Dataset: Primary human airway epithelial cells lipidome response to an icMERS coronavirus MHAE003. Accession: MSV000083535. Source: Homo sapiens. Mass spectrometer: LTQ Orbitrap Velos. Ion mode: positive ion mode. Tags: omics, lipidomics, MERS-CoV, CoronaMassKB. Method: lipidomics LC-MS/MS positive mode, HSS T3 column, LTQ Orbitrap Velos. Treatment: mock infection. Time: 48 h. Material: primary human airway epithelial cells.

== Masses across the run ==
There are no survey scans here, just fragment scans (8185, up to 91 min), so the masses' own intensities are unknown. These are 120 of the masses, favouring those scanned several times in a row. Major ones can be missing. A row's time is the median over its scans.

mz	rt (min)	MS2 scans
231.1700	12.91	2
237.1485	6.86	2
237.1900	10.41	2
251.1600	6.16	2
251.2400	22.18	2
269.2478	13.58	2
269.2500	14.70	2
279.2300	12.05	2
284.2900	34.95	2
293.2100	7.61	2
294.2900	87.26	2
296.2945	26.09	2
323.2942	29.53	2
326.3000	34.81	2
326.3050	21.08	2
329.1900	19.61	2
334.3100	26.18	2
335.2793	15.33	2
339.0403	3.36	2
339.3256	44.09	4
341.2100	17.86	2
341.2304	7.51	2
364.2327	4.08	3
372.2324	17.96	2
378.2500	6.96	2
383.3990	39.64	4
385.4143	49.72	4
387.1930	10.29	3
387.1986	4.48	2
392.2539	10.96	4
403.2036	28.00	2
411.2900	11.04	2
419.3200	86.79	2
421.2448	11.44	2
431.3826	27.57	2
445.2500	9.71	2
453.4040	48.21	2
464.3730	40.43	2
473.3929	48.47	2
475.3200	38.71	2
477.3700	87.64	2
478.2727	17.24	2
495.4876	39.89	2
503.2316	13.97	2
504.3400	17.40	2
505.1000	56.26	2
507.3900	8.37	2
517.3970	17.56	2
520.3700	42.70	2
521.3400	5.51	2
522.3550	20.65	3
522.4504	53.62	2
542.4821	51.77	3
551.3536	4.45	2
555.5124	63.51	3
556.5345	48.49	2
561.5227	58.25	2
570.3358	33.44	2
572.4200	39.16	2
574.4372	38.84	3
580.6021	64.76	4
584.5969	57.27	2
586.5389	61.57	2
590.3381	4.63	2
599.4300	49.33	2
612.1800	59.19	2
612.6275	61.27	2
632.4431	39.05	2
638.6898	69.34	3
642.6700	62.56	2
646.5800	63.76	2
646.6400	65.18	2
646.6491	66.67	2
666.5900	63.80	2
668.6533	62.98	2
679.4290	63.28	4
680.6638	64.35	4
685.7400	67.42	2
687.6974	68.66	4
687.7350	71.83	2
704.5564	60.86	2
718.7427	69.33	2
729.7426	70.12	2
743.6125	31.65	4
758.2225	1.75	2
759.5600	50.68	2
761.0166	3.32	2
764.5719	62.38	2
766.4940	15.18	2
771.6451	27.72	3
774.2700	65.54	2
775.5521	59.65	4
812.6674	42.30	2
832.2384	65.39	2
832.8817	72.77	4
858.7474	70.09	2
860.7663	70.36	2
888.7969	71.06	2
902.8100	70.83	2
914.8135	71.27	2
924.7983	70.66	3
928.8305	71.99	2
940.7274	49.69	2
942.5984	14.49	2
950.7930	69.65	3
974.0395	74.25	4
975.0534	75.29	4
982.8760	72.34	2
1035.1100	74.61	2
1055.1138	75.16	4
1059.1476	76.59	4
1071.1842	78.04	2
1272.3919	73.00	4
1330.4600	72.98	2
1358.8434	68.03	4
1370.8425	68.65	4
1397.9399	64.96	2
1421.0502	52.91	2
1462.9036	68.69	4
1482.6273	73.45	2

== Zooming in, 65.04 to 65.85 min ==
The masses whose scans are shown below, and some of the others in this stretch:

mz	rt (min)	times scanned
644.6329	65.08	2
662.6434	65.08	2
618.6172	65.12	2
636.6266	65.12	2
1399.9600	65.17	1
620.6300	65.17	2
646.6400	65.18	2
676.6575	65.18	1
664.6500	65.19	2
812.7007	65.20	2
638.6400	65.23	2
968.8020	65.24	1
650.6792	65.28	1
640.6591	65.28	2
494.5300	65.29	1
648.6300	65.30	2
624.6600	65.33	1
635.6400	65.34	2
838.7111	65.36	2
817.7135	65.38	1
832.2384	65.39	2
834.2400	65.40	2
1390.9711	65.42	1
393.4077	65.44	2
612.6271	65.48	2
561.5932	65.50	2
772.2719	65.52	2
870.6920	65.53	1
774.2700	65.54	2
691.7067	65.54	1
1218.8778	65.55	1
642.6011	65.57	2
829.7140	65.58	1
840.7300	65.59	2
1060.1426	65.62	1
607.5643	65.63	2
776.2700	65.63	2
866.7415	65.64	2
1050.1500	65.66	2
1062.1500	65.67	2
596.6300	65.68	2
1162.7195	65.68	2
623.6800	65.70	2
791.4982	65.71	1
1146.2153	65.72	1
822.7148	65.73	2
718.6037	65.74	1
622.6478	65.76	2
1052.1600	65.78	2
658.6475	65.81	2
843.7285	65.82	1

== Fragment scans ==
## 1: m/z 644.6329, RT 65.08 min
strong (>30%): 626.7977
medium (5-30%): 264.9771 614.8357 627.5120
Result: Ion formula C43H82NO2+; adduct and structure open. This scan alone may not settle the call. Some main peaks are unassigned, so the spectrum may be mixed.

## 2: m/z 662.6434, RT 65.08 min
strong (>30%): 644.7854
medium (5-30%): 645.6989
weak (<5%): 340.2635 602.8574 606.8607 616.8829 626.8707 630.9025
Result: Ion formula C43H84NO3+; adduct and structure open. This scan alone may not settle the call. Some main peaks are unassigned, so the spectrum may be mixed.

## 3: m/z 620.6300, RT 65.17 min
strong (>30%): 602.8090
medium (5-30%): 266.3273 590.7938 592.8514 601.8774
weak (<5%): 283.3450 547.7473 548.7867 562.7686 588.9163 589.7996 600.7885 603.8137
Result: Likely inorganic or metal-containing ion. This scan alone may not settle the call. Estimated probability 0.78.

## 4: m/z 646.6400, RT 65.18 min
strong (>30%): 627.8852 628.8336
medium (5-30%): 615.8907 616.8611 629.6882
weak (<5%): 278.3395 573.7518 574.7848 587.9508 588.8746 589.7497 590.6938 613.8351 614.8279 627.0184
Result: Likely inorganic or metal-containing ion. This scan alone may not settle the call. Estimated probability 0.78.

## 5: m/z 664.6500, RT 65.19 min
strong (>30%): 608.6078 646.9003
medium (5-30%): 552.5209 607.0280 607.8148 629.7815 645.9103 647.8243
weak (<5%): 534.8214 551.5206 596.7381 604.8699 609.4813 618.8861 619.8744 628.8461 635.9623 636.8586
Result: Likely inorganic or metal-containing ion. This scan alone may not settle the call. Estimated probability 0.78.

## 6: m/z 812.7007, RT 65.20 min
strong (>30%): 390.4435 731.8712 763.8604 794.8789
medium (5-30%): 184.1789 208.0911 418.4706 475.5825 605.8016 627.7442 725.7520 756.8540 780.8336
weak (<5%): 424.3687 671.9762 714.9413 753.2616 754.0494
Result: Tentative composition C48H94NO8+. This scan alone may not settle the call. Some main peaks are unassigned, so the spectrum may be mixed.

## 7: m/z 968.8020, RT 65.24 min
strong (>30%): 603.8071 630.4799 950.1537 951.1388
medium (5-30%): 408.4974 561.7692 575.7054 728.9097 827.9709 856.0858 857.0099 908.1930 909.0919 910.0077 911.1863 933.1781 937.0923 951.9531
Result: Tentative composition C57H111NO8P+. This scan alone may not settle the call. Some main peaks are unassigned, so the spectrum may be mixed.

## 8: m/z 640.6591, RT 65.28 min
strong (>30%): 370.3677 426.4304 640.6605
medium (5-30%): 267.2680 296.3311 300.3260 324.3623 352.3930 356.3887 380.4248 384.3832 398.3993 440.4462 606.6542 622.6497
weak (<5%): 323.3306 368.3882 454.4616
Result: Tentative composition C41H86NO3+. Estimated probability 0.81.
Fragment ions: 267.2680: C18H35O+; 296.3311: C20H42N+; 300.3260: C19H42NO+; 324.3623: C22H46N+; 352.3930: C24H50N+; 356.3887: C23H50NO+; 370.3677: C23H48NO2+; 380.4248: C26H54N+; 384.3832: C24H50NO2+; 398.3993: C25H52NO2+; 426.4304: C27H56NO2+; 440.4462: C28H58NO2+; 622.6497: C41H84NO2+; 640.6605: C41H86NO3+ precursor

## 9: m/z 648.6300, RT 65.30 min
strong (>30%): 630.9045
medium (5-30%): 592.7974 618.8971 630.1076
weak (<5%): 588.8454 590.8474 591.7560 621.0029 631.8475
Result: Ion formula C42H82NO3+; adduct and structure open. This scan alone may not settle the call. Some main peaks are unassigned, so the spectrum may be mixed.

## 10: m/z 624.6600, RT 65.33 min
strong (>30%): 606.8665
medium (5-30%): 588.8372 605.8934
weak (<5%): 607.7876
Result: Likely inorganic or metal-containing ion. This scan alone may not settle the call. Estimated probability 0.78.

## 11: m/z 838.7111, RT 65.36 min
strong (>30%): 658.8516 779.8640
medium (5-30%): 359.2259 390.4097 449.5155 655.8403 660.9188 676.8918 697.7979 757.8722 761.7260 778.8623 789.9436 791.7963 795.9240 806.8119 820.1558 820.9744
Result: Ion formula C50H96NO8+; adduct and structure open. This scan alone may not settle the call. Some main peaks are unassigned, so the spectrum may be mixed.

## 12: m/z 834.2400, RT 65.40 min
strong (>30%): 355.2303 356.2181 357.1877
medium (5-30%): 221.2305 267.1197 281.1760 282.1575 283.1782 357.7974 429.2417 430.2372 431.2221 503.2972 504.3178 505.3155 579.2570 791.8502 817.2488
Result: Likely siloxane background ion. This scan alone may not settle the call. Estimated probability 0.93.

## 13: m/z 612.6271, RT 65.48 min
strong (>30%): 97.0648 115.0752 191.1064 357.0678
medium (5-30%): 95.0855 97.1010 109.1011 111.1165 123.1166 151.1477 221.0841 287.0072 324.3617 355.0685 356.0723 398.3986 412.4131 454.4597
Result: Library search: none. No formula scored well. By mass alone: 151.1477 C11H19+, 123.1166 C9H15+, 111.1165 C8H15+, 109.1011 C8H13+, 97.1010 C7H13+, 95.0855 C7H11+.

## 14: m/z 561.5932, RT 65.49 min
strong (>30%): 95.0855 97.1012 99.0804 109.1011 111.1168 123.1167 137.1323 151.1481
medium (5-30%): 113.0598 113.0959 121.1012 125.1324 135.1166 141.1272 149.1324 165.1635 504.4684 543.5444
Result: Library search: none. Candidate ion formulas, none certain: C39H77O+, score 0.13. By mass alone: 165.1635 C12H21+, 151.1481 C11H19+, 149.1324 C11H17+, 137.1323 C10H17+, 135.1166 C10H15+, 125.1324 C9H17+, 123.1167 C9H15+, 121.1012 C9H13+, 111.1168 C8H15+, 109.1011 C8H13+, 97.1012 C7H13+, 95.0855 C7H11+.

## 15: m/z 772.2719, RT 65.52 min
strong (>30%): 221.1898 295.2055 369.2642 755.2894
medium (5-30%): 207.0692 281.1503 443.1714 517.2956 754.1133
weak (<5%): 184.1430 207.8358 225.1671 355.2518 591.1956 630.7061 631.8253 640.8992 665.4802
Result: Likely siloxane background ion. This scan alone may not settle the call. Estimated probability 0.93.

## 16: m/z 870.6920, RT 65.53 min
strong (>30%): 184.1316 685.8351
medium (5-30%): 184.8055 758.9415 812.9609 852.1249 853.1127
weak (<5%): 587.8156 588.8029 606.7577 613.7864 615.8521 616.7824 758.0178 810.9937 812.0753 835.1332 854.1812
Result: Tentative composition C50H97NO8P+.

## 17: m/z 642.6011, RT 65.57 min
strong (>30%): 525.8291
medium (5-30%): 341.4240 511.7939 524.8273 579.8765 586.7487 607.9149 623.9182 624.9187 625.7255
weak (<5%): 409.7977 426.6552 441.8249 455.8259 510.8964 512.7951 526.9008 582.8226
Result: Tentative composition C39H80NO5+. Some main peaks are unassigned, so the spectrum may be mixed.

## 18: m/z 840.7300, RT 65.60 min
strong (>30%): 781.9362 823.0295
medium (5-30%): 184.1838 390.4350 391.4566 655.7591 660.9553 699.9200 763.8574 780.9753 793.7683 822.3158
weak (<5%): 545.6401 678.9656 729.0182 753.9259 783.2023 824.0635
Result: Tentative composition C50H98NO8+. This scan alone may not settle the call. Some main peaks are unassigned, so the spectrum may be mixed.

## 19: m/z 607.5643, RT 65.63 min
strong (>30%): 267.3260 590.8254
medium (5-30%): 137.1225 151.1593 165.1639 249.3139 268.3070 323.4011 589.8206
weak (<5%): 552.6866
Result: Ion formula C39H75O4+; adduct and structure open. This scan alone may not settle the call.

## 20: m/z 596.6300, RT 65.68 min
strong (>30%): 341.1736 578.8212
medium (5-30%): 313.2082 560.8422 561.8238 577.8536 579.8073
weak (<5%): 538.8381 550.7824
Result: Likely inorganic or metal-containing ion. This scan alone may not settle the call. Estimated probability 0.78.

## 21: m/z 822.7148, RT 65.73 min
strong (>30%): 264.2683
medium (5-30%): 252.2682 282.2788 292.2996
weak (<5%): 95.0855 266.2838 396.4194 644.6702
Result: Tentatively the lipid HexCer 44:1;O2 (C50H97NO8, [M+H-H2O]+). Estimated probability 0.51.
Fragment ions: 252.2682: C17H34N+; 264.2683: C18H34N+; 282.2788: C18H36NO+; 292.2996: C20H38N+

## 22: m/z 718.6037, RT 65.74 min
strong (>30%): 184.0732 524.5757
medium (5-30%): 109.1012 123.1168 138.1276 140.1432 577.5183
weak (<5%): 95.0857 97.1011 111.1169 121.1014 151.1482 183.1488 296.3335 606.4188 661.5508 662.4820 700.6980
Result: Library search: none. No formula scored well. By mass alone: 140.1432 C9H18N+, 138.1276 C9H16N+, 123.1168 C9H15+, 109.1012 C8H13+.

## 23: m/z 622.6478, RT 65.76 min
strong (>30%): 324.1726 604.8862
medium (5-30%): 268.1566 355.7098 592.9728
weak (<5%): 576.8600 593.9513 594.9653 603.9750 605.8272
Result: Tentative composition C41H84NO2+. This scan alone may not settle the call.

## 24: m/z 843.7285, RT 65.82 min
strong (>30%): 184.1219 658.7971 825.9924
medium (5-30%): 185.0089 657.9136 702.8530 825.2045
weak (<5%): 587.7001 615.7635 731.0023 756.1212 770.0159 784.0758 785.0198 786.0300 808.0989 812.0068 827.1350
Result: Tentative composition C49H100N2O6P+. This scan alone may not settle the call.

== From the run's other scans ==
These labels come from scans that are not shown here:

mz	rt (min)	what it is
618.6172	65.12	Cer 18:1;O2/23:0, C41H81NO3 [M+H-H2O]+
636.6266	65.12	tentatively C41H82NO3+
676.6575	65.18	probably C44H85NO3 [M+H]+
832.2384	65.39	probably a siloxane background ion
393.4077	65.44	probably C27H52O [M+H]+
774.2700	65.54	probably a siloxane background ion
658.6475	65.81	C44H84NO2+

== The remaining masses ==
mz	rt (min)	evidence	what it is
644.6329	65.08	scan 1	probably C43H82NO2+ (the spectrum may be mixed)
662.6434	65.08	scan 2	probably C43H84NO3+ (the spectrum may be mixed)
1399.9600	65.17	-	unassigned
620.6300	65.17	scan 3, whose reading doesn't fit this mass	unassigned
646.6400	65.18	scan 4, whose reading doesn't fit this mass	unassigned
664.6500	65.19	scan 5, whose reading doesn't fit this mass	unassigned
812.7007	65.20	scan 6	tentatively C48H94NO8+ (the spectrum may be mixed)
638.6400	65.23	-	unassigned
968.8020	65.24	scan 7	tentatively C57H111NO8P+ (the spectrum may be mixed)
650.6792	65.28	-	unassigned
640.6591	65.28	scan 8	tentatively C41H86NO3+
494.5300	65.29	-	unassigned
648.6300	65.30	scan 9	probably C42H82NO3+ (the spectrum may be mixed)
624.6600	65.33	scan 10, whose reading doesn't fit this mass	unassigned
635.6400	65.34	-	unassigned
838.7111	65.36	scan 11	probably C50H96NO8+ (the spectrum may be mixed)
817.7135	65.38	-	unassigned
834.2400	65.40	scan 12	probably a siloxane background ion
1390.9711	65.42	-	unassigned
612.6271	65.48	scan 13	unassigned
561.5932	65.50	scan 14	unassigned
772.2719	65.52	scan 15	probably a siloxane background ion
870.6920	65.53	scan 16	tentatively C50H97NO8P+
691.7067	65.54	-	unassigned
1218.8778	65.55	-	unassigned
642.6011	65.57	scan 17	tentatively C39H80NO5+ (the spectrum may be mixed)
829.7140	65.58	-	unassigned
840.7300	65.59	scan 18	tentatively C50H98NO8+ (the spectrum may be mixed)
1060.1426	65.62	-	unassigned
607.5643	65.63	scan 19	probably C39H75O4+
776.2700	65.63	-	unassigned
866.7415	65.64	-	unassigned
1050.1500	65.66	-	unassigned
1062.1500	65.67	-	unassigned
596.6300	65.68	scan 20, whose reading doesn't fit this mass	unassigned
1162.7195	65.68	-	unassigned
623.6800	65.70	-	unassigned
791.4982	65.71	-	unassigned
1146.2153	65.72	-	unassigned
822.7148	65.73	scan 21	tentatively HexCer 44:1;O2, C50H97NO8 [M+H-H2O]+
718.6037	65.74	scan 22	unassigned
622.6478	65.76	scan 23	tentatively C41H84NO2+
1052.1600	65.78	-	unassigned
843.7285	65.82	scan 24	tentatively C49H100N2O6P+